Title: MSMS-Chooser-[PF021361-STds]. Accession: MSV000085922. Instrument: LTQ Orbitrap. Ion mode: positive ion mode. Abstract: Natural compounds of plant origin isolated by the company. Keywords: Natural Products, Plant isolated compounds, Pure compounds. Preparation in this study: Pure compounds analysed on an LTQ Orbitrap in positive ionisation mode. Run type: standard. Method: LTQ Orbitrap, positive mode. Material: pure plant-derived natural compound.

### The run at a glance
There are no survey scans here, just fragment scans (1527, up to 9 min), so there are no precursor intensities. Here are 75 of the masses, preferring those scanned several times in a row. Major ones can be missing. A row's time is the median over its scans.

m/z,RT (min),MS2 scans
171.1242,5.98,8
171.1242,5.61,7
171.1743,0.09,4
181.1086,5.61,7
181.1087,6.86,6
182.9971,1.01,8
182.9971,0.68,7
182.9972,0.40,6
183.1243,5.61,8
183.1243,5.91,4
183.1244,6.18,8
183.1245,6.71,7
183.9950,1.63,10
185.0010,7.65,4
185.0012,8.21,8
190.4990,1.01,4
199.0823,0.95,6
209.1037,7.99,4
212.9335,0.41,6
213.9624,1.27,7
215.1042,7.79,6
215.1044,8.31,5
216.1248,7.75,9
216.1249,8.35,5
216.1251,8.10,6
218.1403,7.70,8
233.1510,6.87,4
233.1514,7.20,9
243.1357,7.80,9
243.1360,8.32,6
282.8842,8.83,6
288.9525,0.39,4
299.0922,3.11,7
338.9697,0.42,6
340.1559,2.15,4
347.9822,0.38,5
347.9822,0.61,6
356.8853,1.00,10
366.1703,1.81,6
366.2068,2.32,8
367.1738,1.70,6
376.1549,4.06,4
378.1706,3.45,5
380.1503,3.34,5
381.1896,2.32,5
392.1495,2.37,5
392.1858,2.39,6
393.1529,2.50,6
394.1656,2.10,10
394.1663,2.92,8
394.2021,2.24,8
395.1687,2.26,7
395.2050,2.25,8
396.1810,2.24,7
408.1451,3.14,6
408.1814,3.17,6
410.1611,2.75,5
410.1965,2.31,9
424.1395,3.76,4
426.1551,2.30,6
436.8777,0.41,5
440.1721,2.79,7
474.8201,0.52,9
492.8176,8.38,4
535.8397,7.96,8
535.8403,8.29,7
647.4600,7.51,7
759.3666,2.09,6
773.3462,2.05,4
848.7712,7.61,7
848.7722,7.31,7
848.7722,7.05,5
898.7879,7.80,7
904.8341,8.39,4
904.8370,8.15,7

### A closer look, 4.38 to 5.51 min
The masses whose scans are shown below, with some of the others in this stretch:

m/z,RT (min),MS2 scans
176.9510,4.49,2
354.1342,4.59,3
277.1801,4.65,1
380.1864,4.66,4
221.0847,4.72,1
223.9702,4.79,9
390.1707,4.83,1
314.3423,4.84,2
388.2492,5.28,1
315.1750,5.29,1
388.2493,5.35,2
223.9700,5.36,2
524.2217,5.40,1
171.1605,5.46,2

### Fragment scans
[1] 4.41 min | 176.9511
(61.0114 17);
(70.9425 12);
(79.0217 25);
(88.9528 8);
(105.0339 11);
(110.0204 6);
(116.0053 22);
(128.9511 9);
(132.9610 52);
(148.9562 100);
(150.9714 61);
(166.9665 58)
Ion formula probably C6H3Cl2O2+. Much of the strong signal is not assigned to this ion.

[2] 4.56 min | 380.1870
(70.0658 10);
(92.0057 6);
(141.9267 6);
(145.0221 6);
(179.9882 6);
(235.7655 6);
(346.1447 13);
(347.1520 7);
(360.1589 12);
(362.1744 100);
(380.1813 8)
C23H26NO4+; most likely C23H25NO4 as [M+H]+. No structure assigned. Confidence 0.97.
Peak assignments: m/z 362.1744 C23H24NO3+ loss of H2O | m/z 346.1447 C22H20NO3+ | m/z 70.0658 C4H8N+
Candidates for C23H25NO4 [M+H]+, with the chance of each: 23% Pergularinine, COc1ccc2c3c(c4cc(OC)c(OC)cc4c2c1)CN1CCCC1C3O | 12% COc1ccc2c3c(c4cc(OC)c(OC)cc4c2c1)C(O)C1CCCN1C3 | 5% COc1cnc2c3c(c4cc(OC)c(OC)cc4c2c1)CC1CCCC1C3O | 60% other

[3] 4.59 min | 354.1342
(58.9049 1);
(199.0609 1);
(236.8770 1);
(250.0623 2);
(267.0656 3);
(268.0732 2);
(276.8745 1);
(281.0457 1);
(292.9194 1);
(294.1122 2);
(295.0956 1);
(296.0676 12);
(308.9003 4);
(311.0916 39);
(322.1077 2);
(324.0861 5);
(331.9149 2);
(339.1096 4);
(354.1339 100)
Ranked ion formulas (unconfirmed): C20H20NO5+ 0.68. The first would be C20H19NO5 as [M+H]+. Under C20H20NO5+: fragments: 324.0861 C18H14NO5+, 322.1077 C19H16NO4+, 311.0916 C18H15O5+, 294.1122 C18H16NO3+, 267.0656 C16H11O4+.

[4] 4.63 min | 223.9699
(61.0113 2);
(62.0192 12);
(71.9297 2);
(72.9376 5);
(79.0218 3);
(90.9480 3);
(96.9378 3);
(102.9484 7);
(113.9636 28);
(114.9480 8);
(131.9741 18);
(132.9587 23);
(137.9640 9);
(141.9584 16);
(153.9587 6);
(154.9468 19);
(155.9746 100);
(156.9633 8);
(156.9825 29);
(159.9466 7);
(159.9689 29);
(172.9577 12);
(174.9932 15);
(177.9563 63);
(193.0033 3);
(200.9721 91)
Likely inorganic or metal-containing ion. Confidence 0.80.

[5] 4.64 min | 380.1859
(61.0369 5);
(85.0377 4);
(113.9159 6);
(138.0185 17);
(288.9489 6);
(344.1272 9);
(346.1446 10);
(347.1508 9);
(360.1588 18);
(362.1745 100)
C23H26NO4+; most likely C23H25NO4 as [M+H]+. No structure assigned. Confidence 0.96.
Peak assignments: m/z 362.1745 C23H24NO3+ loss of H2O | m/z 346.1446 C22H20NO3+ | m/z 138.0185 C6H4NO3+
Candidates for C23H25NO4 [M+H]+, with the chance of each: 23% Pergularinine, COc1ccc2c3c(c4cc(OC)c(OC)cc4c2c1)CN1CCCC1C3O | 12% COc1ccc2c3c(c4cc(OC)c(OC)cc4c2c1)C(O)C1CCCN1C3 | 5% COc1cnc2c3c(c4cc(OC)c(OC)cc4c2c1)CC1CCCC1C3O | 60% other

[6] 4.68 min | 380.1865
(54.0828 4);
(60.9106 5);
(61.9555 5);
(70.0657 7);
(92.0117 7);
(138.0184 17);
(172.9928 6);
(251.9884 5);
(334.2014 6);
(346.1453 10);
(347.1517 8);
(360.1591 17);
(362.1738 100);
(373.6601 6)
The ion is C23H26NO4+. Confidence 0.99.
Peak assignments: m/z 362.1738 C23H24NO3+ loss of H2O | m/z 346.1453 C22H20NO3+ | m/z 138.0184 C6H4NO3+ | m/z 70.0657 C4H8N+

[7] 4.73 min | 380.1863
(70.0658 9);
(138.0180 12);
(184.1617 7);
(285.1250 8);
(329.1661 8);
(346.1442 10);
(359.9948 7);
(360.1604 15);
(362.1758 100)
C23H26NO4+; most likely C23H25NO4 as [M+H]+. No structure assigned. Confidence 0.96.
Peak assignments: m/z 362.1758 C23H24NO3+ loss of H2O | m/z 346.1442 C22H20NO3+ | m/z 285.1250 C21H17O+ | m/z 138.0180 C6H4NO3+ | m/z 70.0658 C4H8N+
Candidates for C23H25NO4 [M+H]+, with the chance of each: 23% Pergularinine, COc1ccc2c3c(c4cc(OC)c(OC)cc4c2c1)CN1CCCC1C3O | 12% COc1ccc2c3c(c4cc(OC)c(OC)cc4c2c1)C(O)C1CCCN1C3 | 5% COc1cnc2c3c(c4cc(OC)c(OC)cc4c2c1)CC1CCCC1C3O | 60% other

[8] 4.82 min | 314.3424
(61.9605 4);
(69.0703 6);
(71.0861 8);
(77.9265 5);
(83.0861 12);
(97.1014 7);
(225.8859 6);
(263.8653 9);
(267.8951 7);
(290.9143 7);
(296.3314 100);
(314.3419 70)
C20H44NO+; most likely C20H43NO as [M+H]+. No structure assigned. Confidence 0.95.
Peak assignments: m/z 314.3419 precursor | m/z 296.3314 C20H42N+ loss of H2O | m/z 97.1014 C7H13+ | m/z 83.0861 C6H11+ | m/z 71.0861 C5H11+ | m/z 69.0703 C5H9+
Candidates for C20H43NO [M+H]+, with the chance of each: 42% Paecilaminol, CCC(C)CC(C)CCCCCCCCCCC(O)C(C)N | 5% 3-amino-2-methylnonadecan-4-ol, CCCCCCCCCCCCCCCC(O)C(N)C(C)C | 53% other

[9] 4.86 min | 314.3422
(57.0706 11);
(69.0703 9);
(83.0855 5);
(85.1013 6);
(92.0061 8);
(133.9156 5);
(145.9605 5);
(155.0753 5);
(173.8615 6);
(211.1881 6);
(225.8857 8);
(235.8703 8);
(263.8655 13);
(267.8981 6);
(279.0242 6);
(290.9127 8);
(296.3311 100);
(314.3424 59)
C20H44NO+; most likely C20H43NO as [M+H]+. No structure assigned. Confidence 0.98.
Peak assignments: m/z 314.3424 precursor | m/z 296.3311 C20H42N+ loss of H2O | m/z 85.1013 C6H13+ | m/z 83.0855 C6H11+ | m/z 69.0703 C5H9+ | m/z 57.0706 C4H9+
Candidates for C20H43NO [M+H]+, with the chance of each: 43% Paecilaminol, CCC(C)CC(C)CCCCCCCCCCC(O)C(C)N | 6% 3-amino-2-methylnonadecan-4-ol, CCCCCCCCCCCCCCCC(O)C(N)C(C)C | 51% other

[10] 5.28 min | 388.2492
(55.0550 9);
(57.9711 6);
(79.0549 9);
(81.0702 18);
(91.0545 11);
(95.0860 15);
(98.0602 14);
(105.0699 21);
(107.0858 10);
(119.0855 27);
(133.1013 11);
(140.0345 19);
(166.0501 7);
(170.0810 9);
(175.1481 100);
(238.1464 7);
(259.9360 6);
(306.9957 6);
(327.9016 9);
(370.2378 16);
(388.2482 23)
C23H34NO4+; most likely C23H33NO4 as [M+H]+. No structure assigned. Confidence 0.95.
Peak assignments: m/z 388.2482 precursor | m/z 370.2378 C23H32NO3+ loss of H2O | m/z 175.1481 C13H19+ | m/z 170.0810 C8H12NO3+ | m/z 166.0501 C8H8NO3+ | m/z 140.0345 C6H6NO3+ | m/z 133.1013 C10H13+ | m/z 119.0855 C9H11+ | m/z 107.0858 C8H11+ | m/z 105.0699 C8H9+ | m/z 98.0602 C5H8NO+ | m/z 95.0860 C7H11+ | m/z 91.0545 C7H7+ | m/z 81.0702 C6H9+ | m/z 79.0549 C6H7+ | m/z 55.0550 C4H7+
Candidates for C23H33NO4 [M+H]+, with the chance of each: 23% Cissetin, CC=CC1C=CC2CC(C)CCC2C1(C)C(O)=C1C(=O)C(C(C)O)N(C)C1=O | 7% 6'-epi-paecilosetin A, CC=CC1C=CC2CC(C)CCC2C1(C)C(O)=C1C(=O)NC(C)(C(C)O)C1=O | 6% CJ-21, CC=CC1C(C)=CC2CC(C)CCC2C1(C)C(O)=C1C(=O)C(CO)N(C)C1=O | 6% CC=CC1C(C)=CC2CCC(C)CC2C1(C)C(O)=C1C(=O)C(CO)N(C)C1=O | 58% other

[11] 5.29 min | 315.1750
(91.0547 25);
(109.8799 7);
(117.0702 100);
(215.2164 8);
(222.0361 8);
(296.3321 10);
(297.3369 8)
Ranked ion formulas (unconfirmed): C23H23O+ 0.53. Under C23H23O+: assigned ions: 117.0702 C9H9+, 91.0547 C7H7+.

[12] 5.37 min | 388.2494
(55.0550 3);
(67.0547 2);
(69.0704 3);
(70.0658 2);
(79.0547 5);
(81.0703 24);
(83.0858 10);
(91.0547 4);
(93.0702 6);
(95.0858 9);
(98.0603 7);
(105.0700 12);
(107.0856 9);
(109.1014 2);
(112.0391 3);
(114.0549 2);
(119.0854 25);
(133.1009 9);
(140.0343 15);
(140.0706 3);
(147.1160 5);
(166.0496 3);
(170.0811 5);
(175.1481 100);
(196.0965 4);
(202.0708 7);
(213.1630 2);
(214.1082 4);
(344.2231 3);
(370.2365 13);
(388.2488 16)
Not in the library, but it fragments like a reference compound (CC=CC1C=CC2CC(C)CCC2C1(C)C(=O)c1c(O)c(CO)n(C)c1O) offset by +14.0157 = +CH2. Likely C23H33NO4, observed as [M+H]+. The scaffold is a hypothesis.
Peak assignments: m/z 388.2488 precursor | m/z 370.2365 C23H32NO3+ loss of H2O | m/z 214.1082 C10H16NO4+ loss of C13H18 | m/z 196.0965 C10H14NO3+ loss of C13H20O | m/z 175.1481 C13H19+ | m/z 170.0811 C8H12NO3+ | m/z 166.0496 C8H8NO3+ | m/z 147.1160 C11H15+ | m/z 140.0706 C7H10NO2+ | m/z 140.0343 C6H6NO3+ | m/z 133.1009 C10H13+ | m/z 119.0854 C9H11+ | m/z 109.1014 C8H13+ | m/z 107.0856 C8H11+ | m/z 105.0700 C8H9+ | m/z 98.0603 C5H8NO+ | m/z 95.0858 C7H11+ | m/z 93.0702 C7H9+ | m/z 91.0547 C7H7+ | m/z 83.0858 C6H11+ | m/z 81.0703 C6H9+ | m/z 79.0547 C6H7+

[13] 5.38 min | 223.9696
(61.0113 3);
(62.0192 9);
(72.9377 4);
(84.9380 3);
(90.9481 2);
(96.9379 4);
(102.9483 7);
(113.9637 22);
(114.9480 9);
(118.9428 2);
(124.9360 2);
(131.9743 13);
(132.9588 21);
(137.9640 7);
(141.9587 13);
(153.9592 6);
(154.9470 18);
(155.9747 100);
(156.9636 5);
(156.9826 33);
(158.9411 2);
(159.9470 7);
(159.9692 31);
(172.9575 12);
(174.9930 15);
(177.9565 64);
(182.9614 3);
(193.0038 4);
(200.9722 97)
Likely inorganic or metal-containing ion. Confidence 0.80.

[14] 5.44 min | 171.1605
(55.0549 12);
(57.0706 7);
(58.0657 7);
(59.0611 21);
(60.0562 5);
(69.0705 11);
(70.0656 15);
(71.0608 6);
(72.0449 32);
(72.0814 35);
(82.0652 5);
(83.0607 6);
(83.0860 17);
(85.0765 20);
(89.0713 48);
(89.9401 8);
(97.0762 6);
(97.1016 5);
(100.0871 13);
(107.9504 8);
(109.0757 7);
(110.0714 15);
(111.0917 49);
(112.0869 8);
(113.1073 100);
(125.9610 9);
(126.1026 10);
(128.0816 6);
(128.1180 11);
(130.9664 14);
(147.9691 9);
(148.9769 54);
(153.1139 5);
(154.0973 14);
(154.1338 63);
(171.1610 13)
C8H19N4+; most likely C8H18N4 as [M+H]+. No structure assigned. Confidence 0.94.
Peak assignments: m/z 171.1610 precursor | m/z 154.1338 C8H16N3+ loss of NH3 | m/z 128.1180 C6H14N3+ loss of C2H5N | m/z 126.1026 C6H12N3+ loss of C2H7N | m/z 113.1073 C6H13N2+ loss of C2H6N2 | m/z 112.0869 C5H10N3+ loss of C3H9N | m/z 111.0917 C6H11N2+ loss of C2H8N2 | m/z 100.0871 C4H10N3+ loss of C4H9N | m/z 97.0762 C5H9N2+ loss of C3H10N2 | m/z 85.0765 C4H9N2+ loss of C4H10N2 | m/z 83.0860 C6H11+ loss of C2H8N4 | m/z 83.0607 C4H7N2+ loss of C4H12N2 | m/z 82.0652 C5H8N+ loss of C3H11N3 | m/z 72.0814 C4H10N+ loss of C4H9N3 | m/z 71.0608 C3H7N2+ loss of C5H12N2 | m/z 70.0656 C4H8N+ loss of C4H11N3 | m/z 69.0705 C5H9+ loss of C3H10N4 | m/z 59.0611 C2H7N2+ loss of C6H12N2 | m/z 58.0657 C3H8N+ loss of C5H11N3 | m/z 57.0706 C4H9+ loss of C4H10N4 | m/z 55.0549 C4H7+ loss of C4H12N4

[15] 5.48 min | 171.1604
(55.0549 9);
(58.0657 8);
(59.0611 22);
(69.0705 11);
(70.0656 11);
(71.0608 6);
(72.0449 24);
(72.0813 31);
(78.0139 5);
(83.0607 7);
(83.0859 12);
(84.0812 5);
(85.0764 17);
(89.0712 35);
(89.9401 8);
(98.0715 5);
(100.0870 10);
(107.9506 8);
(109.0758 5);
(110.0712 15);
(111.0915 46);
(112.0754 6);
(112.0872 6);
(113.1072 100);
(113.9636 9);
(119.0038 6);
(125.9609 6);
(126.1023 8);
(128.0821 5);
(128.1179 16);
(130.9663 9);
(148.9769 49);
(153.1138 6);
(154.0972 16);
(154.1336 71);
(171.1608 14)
C8H19N4+; most likely C8H18N4 as [M+H]+. No structure assigned. Confidence 0.94.
Peak assignments: m/z 171.1608 precursor | m/z 154.1336 C8H16N3+ loss of NH3 | m/z 128.1179 C6H14N3+ loss of C2H5N | m/z 126.1023 C6H12N3+ loss of C2H7N | m/z 113.1072 C6H13N2+ loss of C2H6N2 | m/z 112.0872 C5H10N3+ loss of C3H9N | m/z 111.0915 C6H11N2+ loss of C2H8N2 | m/z 100.0870 C4H10N3+ loss of C4H9N | m/z 98.0715 C4H8N3+ loss of C4H11N | m/z 85.0764 C4H9N2+ loss of C4H10N2 | m/z 84.0812 C5H10N+ loss of C3H9N3 | m/z 83.0859 C6H11+ loss of C2H8N4 | m/z 83.0607 C4H7N2+ loss of C4H12N2 | m/z 72.0813 C4H10N+ loss of C4H9N3 | m/z 71.0608 C3H7N2+ loss of C5H12N2 | m/z 70.0656 C4H8N+ loss of C4H11N3 | m/z 69.0705 C5H9+ loss of C3H10N4 | m/z 59.0611 C2H7N2+ loss of C6H12N2 | m/z 58.0657 C3H8N+ loss of C5H11N3 | m/z 55.0549 C4H7+ loss of C4H12N4

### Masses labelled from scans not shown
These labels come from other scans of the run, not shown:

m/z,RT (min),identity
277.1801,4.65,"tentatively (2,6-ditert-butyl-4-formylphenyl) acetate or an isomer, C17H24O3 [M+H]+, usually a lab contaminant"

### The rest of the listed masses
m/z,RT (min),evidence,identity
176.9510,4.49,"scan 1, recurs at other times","tentatively C6H3Cl2O2+ (the spectrum may be mixed) (perhaps background, or a peak's tail)"
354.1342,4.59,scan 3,not assigned
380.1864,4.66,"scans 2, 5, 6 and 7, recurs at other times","probably C23H25NO4 [M+H]+ (perhaps background, or a peak's tail)"
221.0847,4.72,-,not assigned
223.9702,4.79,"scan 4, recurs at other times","probably an inorganic or metal-containing ion (perhaps background, or a peak's tail)"
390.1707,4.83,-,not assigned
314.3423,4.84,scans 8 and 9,probably C20H43NO [M+H]+
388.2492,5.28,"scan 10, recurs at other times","probably C23H33NO4 [M+H]+ (perhaps background, or a peak's tail)"
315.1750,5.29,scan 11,not assigned
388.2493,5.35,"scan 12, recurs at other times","probably C23H33NO4 [M+H]+ (perhaps background, or a peak's tail)"
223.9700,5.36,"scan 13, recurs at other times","probably an inorganic or metal-containing ion (perhaps background, or a peak's tail)"
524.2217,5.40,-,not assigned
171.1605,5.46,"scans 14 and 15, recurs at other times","probably C8H18N4 [M+H]+ (perhaps background, or a peak's tail)"